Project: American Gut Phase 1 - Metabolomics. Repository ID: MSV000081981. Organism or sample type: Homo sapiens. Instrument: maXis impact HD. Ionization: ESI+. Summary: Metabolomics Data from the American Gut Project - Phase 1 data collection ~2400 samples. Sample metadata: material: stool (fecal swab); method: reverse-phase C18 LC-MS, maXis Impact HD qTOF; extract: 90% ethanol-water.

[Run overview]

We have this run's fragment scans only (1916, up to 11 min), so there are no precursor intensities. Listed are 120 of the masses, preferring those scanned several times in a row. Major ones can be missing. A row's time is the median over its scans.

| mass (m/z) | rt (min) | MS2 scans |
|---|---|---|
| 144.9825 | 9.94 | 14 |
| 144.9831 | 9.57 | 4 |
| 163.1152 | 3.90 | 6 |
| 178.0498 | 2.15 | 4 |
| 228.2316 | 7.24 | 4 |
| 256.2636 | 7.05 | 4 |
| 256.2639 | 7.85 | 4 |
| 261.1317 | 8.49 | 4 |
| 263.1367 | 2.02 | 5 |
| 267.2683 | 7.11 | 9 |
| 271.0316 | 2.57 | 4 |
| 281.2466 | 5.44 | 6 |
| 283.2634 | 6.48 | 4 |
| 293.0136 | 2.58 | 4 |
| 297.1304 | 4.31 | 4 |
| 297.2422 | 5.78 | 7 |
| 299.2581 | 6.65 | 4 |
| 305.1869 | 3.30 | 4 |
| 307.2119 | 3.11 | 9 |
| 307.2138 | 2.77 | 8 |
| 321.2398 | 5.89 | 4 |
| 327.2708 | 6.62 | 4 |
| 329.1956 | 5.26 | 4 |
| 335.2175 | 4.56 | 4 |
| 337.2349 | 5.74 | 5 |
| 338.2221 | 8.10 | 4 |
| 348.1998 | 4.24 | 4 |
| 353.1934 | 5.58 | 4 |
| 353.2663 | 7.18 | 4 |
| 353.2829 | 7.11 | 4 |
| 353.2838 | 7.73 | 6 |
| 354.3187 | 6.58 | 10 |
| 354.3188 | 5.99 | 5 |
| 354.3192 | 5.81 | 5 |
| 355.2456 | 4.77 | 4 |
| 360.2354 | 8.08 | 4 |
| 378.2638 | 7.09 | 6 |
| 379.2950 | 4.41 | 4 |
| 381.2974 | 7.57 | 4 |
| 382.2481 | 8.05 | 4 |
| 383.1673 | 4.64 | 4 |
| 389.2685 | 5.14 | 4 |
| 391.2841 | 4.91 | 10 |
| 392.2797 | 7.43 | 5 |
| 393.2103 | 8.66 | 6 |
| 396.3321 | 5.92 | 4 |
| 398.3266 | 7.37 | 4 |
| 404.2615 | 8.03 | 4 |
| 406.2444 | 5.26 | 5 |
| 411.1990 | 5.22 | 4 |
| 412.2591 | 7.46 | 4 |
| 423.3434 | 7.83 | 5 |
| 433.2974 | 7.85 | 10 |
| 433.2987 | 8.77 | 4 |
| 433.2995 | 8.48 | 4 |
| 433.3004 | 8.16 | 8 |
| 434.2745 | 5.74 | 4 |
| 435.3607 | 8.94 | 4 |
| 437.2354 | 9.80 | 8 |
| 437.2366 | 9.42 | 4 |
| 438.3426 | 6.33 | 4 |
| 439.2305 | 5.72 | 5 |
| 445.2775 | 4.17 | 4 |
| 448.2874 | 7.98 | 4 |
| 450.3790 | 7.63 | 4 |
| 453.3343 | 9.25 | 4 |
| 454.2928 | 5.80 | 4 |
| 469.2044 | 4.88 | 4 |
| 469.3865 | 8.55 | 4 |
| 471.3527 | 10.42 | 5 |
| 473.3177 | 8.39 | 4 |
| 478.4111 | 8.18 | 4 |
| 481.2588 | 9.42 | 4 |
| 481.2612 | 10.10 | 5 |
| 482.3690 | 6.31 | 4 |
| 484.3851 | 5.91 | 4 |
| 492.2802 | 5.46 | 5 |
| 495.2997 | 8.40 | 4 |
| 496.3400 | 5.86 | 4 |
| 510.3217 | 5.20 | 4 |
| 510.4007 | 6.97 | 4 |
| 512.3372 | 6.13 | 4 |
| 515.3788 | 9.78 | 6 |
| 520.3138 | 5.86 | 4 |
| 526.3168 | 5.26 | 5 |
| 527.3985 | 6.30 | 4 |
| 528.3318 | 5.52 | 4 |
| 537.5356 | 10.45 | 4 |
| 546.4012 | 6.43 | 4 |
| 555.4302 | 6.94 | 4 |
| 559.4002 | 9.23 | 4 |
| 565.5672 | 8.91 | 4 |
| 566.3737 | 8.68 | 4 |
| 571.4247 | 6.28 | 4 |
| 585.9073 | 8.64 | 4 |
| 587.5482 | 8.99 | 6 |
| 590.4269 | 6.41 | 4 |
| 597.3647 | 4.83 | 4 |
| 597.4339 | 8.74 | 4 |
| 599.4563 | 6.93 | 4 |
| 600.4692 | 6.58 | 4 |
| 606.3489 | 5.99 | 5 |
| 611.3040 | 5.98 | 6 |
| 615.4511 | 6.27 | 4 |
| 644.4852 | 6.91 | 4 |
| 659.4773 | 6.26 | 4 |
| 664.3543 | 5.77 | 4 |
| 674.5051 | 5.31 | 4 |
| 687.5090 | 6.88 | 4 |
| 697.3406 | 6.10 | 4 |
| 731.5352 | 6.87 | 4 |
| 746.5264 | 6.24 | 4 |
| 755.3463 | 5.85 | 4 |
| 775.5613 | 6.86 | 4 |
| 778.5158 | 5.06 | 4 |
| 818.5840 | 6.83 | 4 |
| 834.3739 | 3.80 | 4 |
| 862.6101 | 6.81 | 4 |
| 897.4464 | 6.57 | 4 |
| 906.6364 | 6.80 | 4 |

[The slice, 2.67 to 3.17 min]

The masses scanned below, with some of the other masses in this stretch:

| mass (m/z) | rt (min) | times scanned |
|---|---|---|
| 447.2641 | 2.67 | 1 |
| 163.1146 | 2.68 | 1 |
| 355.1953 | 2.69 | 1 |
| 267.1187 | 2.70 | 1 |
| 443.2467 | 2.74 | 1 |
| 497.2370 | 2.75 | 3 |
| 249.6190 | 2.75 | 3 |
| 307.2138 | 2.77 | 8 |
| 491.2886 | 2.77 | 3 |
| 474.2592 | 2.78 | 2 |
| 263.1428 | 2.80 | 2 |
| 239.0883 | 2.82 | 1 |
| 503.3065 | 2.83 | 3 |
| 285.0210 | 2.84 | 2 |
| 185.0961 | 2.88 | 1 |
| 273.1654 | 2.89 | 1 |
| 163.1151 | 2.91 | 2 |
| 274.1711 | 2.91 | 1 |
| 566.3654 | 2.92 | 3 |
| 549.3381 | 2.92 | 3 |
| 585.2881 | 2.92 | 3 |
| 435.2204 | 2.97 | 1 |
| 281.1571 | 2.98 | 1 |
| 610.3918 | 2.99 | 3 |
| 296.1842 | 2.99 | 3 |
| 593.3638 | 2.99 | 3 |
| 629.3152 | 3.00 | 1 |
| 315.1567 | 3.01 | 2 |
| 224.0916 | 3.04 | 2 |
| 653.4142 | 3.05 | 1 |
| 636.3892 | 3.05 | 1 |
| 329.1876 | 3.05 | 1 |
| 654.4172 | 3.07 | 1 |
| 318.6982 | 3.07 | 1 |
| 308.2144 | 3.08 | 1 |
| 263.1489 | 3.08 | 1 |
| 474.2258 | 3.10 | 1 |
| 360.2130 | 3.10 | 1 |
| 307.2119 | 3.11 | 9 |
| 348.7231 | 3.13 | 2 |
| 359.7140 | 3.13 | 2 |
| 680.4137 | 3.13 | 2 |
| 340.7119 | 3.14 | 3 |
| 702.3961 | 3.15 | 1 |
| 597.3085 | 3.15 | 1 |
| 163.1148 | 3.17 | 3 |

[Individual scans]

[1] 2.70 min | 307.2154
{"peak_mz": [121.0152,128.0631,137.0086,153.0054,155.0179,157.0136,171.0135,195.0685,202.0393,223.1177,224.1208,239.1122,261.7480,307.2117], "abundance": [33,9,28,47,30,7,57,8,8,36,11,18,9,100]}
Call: Formula: undetermined. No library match.

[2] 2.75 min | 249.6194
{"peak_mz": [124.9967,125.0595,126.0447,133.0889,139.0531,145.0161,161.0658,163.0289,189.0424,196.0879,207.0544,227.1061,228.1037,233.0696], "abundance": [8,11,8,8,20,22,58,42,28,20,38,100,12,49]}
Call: Formula: undetermined. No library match.

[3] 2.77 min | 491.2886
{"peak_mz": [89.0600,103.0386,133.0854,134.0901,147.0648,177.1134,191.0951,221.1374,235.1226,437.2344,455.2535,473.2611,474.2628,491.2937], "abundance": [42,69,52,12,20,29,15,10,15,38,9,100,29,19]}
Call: Best ion formula, uncertain: C28H44O5P+. This spectrum alone may not be enough to confirm it.

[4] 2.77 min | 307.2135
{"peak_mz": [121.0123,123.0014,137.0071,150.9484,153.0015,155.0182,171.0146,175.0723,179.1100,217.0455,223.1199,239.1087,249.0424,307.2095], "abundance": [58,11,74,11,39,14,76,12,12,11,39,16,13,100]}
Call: Formula: undetermined. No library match.

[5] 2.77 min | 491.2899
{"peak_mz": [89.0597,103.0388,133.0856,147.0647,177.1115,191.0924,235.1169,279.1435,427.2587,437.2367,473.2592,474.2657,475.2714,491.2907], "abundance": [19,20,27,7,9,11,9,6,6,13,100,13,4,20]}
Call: Low-mass fragments fit 103.0388 C4H7O3+, 89.0597 C4H9O2+. Often a marker: 89.0597 (polyethylene glycol unit); isomers are possible. Formula: undetermined. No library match.

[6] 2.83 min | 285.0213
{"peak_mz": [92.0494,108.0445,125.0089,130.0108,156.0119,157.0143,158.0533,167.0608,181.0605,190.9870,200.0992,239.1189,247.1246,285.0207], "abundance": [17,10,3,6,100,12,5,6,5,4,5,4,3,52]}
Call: Tentatively Sulfachloropyridazine, Nc1ccc(S(=O)(=O)Nc2ccc(Cl)nn2)cc1 (C10H9ClN4O2S, [M+H]+).
Possible structures for C10H9ClN4O2S [M+H]+ (probability):
- Sulfachloropyridazine, Nc1ccc(S(=O)(=O)Nc2ccc(Cl)nn2)cc1, p=57%
- Sulfaclozine, Nc1ccc(S(=O)(=O)Nc2cncc(Cl)n2)cc1, p=36%
- sulfachlorpyrazine, Nc1ccc(S(=O)(=O)Nc2cnc(Cl)cn2)cc1, p=3%
- none of these, p=4%
Fragment ions:
- 285.0207: C10H10ClN4O2S+ (precursor)
- 156.0119: C6H6NO2S+ (C4H4ClN3 lost)
- 108.0445: C6H6NO+ (C4H4ClN3OS lost)
- 92.0494: C6H6N+ (C4H4ClN3O2S lost)

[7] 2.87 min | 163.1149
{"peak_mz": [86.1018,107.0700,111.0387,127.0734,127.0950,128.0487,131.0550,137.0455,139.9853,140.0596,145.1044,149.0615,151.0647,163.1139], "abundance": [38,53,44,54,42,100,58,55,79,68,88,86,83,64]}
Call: Losses from the precursor: H2O to 145.1044. Formula: undetermined. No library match.

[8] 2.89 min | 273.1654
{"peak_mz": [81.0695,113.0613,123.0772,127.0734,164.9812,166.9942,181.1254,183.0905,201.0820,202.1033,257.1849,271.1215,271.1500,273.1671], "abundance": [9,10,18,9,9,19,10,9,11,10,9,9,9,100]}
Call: Low-mass fragments fit 81.0695 C6H9+. Formula: undetermined. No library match.

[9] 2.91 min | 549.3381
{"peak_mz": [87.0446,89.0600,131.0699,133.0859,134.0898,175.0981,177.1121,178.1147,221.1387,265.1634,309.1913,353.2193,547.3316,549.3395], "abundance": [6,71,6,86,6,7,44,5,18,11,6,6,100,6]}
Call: Low-mass fragments fit 133.0859 C6H13O3+, 89.0600 C4H9O2+, 87.0446 C4H7O2+. Often a marker: 133.0859 (polyethylene glycol unit), 89.0600 (polyethylene glycol unit); isomers are possible. Formula: undetermined. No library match.

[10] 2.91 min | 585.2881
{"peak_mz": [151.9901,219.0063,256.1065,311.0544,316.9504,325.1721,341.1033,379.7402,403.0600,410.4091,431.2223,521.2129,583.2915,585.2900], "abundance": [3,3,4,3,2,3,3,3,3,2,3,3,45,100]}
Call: Best ion formula, uncertain: C24H50KO13+. A better scan would help confirm this.

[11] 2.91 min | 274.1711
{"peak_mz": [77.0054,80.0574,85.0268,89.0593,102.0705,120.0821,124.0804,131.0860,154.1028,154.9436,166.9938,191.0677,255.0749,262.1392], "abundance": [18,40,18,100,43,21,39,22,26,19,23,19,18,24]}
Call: Formula: undetermined. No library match.

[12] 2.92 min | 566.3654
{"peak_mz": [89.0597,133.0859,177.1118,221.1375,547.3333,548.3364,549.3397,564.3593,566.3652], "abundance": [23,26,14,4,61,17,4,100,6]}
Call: Low-mass fragments fit 133.0859 C6H13O3+, 89.0597 C4H9O2+. Often a marker: 133.0859 (polyethylene glycol unit), 89.0597 (polyethylene glycol unit); isomers are possible. Formula: undetermined. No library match.

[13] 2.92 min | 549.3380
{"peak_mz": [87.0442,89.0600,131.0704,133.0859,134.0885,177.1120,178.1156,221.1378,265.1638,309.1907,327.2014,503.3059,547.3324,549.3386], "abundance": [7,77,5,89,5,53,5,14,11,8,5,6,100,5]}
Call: Low-mass fragments fit 133.0859 C6H13O3+, 89.0600 C4H9O2+, 87.0442 C4H7O2+. Often a marker: 133.0859 (polyethylene glycol unit), 89.0600 (polyethylene glycol unit); isomers are possible. Formula: undetermined. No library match.

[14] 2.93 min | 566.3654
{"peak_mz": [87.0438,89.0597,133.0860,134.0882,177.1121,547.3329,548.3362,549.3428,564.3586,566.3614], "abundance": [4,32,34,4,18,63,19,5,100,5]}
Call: Low-mass fragments fit 133.0860 C6H13O3+, 89.0597 C4H9O2+. Often a marker: 133.0860 (polyethylene glycol unit), 89.0597 (polyethylene glycol unit); isomers are possible. Formula: undetermined. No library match.

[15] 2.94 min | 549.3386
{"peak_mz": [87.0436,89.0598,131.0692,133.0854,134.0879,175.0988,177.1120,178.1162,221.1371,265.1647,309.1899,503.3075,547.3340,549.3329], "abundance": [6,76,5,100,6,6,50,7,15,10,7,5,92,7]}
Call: Low-mass fragments fit 89.0598 C4H9O2+, 87.0436 C4H7O2+. Often a marker: 89.0598 (polyethylene glycol unit); isomers are possible. Formula: undetermined. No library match.

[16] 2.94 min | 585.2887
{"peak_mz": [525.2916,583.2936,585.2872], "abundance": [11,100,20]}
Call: Best ion formula, uncertain: C24H50KO13+. Another ion of the same compound would help confirm this. Much of the strong signal is not assigned to this ion.

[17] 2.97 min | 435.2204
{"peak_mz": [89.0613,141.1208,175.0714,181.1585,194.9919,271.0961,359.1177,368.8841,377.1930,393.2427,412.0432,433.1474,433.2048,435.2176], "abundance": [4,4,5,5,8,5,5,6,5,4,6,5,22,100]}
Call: Best ion formula, uncertain: C18H36NaO10+. Another ion of the same compound would help confirm this.

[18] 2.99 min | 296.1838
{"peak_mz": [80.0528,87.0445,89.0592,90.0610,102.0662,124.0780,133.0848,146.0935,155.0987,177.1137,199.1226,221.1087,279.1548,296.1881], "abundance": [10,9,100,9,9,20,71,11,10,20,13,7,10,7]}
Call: Low-mass fragments fit 89.0592 C4H9O2+, 87.0445 C4H7O2+. Often a marker: 89.0592 (polyethylene glycol unit); isomers are possible. Tentative formulas, best first: C16H26NO4+, score 0.30. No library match.

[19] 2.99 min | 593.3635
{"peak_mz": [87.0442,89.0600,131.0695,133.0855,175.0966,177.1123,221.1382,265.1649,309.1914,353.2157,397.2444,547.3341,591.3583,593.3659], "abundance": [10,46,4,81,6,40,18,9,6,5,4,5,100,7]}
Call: Low-mass fragments fit 89.0600 C4H9O2+, 87.0442 C4H7O2+. Often a marker: 89.0600 (polyethylene glycol unit); isomers are possible. Formula: undetermined. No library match.

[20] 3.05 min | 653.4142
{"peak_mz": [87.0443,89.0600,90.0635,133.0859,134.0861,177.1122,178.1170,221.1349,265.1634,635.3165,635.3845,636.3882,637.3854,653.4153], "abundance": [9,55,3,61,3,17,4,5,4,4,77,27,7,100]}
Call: Low-mass fragments fit 133.0859 C6H13O3+, 89.0600 C4H9O2+, 87.0443 C4H7O2+. Often a marker: 133.0859 (polyethylene glycol unit), 89.0600 (polyethylene glycol unit); isomers are possible. Formula: undetermined. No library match.

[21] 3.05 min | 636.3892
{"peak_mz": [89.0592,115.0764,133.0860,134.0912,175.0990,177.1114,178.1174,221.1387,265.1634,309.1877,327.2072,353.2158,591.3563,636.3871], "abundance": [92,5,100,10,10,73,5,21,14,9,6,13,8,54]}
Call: Low-mass fragments fit 133.0860 C6H13O3+, 89.0592 C4H9O2+. Often a marker: 133.0860 (polyethylene glycol unit), 89.0592 (polyethylene glycol unit); isomers are possible. Formula: undetermined. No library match.

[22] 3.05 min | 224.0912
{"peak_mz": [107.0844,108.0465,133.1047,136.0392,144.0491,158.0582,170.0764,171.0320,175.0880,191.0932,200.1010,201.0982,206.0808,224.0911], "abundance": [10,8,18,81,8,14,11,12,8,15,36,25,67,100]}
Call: Likely formula C11H13NO4 ([M+H]+, ion C11H14NO4+). Likely class: Benzene and substituted derivatives.
Possible structures for C11H13NO4 [M+H]+ (probability):
- 2-hydroxy-5-(2-methylpropanoylamino)benzoic acid, CC(C)C(=O)Nc1ccc(O)c(C(=O)O)c1, p=14%
- 5-(butanoylamino)-2-hydroxybenzoic acid, CCCC(=O)Nc1ccc(O)c(C(=O)O)c1, p=13%
- none of these, p=73%
Fragment ions:
- 224.0911: C11H14NO4+ (precursor)
- 206.0808: C11H12NO3+ (H2O lost)
- 136.0392: C7H6NO2+ (C4H8O2 lost)
- 107.0844: C8H11+ (C3H3NO4 lost)

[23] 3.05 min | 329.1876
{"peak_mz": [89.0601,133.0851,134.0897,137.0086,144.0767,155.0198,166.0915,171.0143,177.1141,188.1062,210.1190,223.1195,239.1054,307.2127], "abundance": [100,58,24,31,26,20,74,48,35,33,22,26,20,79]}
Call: Low-mass fragments fit 89.0601 C4H9O2+. Often a marker: 89.0601 (polyethylene glycol unit); isomers are possible. Formula: undetermined. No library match.

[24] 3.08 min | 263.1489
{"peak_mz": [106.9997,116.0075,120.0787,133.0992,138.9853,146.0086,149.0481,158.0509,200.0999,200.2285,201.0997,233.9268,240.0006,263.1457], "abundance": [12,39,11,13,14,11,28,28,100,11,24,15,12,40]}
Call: Best ion formula, uncertain: C12H23O6+. A better scan would help confirm this. Much of the strong signal is not assigned to this ion.

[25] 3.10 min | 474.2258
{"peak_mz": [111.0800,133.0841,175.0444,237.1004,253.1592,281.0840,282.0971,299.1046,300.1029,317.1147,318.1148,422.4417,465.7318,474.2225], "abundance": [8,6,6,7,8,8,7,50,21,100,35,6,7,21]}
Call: Best ion formula, uncertain: C24H32N3O7+. A better scan would help confirm this.
Fragment ions:
- 474.2225: C24H32N3O7+ (precursor)
- 317.1147: C21H17O3+
- 299.1046: C21H15O2+
- 282.0971: C13H16NO6+ (C11H16N2O lost)
- 253.1592: C18H21O+
- 237.1004: C15H13N2O+
- 111.0800: C7H11O+

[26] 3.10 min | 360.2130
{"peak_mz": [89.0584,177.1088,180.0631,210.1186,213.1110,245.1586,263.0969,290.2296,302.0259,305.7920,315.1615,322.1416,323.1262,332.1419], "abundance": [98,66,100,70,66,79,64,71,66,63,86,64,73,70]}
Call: Best ion formula, uncertain: C16H30N3O6+. A better scan would help confirm this.

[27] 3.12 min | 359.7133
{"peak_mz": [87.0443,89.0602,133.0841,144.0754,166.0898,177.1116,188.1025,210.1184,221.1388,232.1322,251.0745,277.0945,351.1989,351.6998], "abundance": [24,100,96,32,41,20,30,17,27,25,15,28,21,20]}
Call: Low-mass fragments fit 89.0602 C4H9O2+, 87.0443 C4H7O2+. Often a marker: 89.0602 (polyethylene glycol unit); isomers are possible. Formula: undetermined. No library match.

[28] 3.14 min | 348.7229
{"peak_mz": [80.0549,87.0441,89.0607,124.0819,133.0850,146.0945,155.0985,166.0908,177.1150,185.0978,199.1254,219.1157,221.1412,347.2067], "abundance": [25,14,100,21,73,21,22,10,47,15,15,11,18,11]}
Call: Low-mass fragments fit 87.0441 C4H7O2+. Formula: undetermined. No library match.

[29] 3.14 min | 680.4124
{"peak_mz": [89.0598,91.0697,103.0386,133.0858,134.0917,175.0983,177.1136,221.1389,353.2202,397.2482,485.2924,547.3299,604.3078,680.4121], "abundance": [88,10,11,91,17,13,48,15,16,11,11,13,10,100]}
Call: Low-mass fragments fit 103.0386 C4H7O3+, 89.0598 C4H9O2+. Often a marker: 89.0598 (polyethylene glycol unit); isomers are possible. Formula: undetermined. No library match.

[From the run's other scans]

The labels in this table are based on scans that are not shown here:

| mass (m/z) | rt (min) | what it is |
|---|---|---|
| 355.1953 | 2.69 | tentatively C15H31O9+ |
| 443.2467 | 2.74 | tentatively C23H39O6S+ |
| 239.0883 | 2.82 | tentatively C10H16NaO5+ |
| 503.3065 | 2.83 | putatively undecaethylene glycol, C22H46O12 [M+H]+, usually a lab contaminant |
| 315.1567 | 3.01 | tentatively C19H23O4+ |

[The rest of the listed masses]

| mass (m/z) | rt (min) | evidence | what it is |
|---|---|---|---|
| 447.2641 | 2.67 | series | probably a PEG-type polymer or detergent, one of a series 44.026 Da apart in neutral mass |
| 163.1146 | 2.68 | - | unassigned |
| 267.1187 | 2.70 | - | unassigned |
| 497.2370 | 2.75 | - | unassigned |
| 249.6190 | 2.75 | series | probably a PEG-type polymer or detergent, one of a series 44.026 Da apart in neutral mass |
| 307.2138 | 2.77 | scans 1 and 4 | unassigned |
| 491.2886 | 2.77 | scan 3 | tentatively C28H44O5P+, in a PEG-type series, so probably a contaminant |
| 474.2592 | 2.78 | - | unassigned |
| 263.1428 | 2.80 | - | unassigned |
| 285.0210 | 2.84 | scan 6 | tentatively Sulfachloropyridazine, C10H9ClN4O2S [M+H]+, often an added standard |
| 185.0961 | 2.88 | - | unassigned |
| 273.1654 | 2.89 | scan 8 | unassigned |
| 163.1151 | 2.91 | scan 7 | unassigned |
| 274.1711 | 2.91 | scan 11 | unassigned |
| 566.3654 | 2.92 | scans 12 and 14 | unassigned |
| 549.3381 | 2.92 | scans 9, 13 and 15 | unassigned |
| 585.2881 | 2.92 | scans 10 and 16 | tentatively C24H50KO13+ |
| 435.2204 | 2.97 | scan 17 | tentatively C18H36NaO10+ |
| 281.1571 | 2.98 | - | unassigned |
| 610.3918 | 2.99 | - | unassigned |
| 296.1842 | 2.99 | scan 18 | unassigned |
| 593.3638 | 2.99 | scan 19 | unassigned |
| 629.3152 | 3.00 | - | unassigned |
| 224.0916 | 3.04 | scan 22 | probably C11H13NO4 [M+H]+ |
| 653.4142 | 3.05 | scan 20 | unassigned |
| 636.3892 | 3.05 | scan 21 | unassigned |
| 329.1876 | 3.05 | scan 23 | unassigned |
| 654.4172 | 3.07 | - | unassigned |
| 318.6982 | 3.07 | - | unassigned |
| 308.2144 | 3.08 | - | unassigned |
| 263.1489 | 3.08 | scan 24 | tentatively C12H23O6+ (the spectrum may be mixed) |
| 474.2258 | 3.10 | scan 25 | tentatively C24H32N3O7+ |
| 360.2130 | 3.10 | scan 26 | tentatively C16H30N3O6+ |
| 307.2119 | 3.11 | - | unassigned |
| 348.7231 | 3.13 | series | probably a PEG-type polymer or detergent, one of a series 44.026 Da apart in neutral mass |
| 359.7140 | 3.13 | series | probably a PEG-type polymer or detergent, one of a series 44.026 Da apart in neutral mass |
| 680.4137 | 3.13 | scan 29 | unassigned |
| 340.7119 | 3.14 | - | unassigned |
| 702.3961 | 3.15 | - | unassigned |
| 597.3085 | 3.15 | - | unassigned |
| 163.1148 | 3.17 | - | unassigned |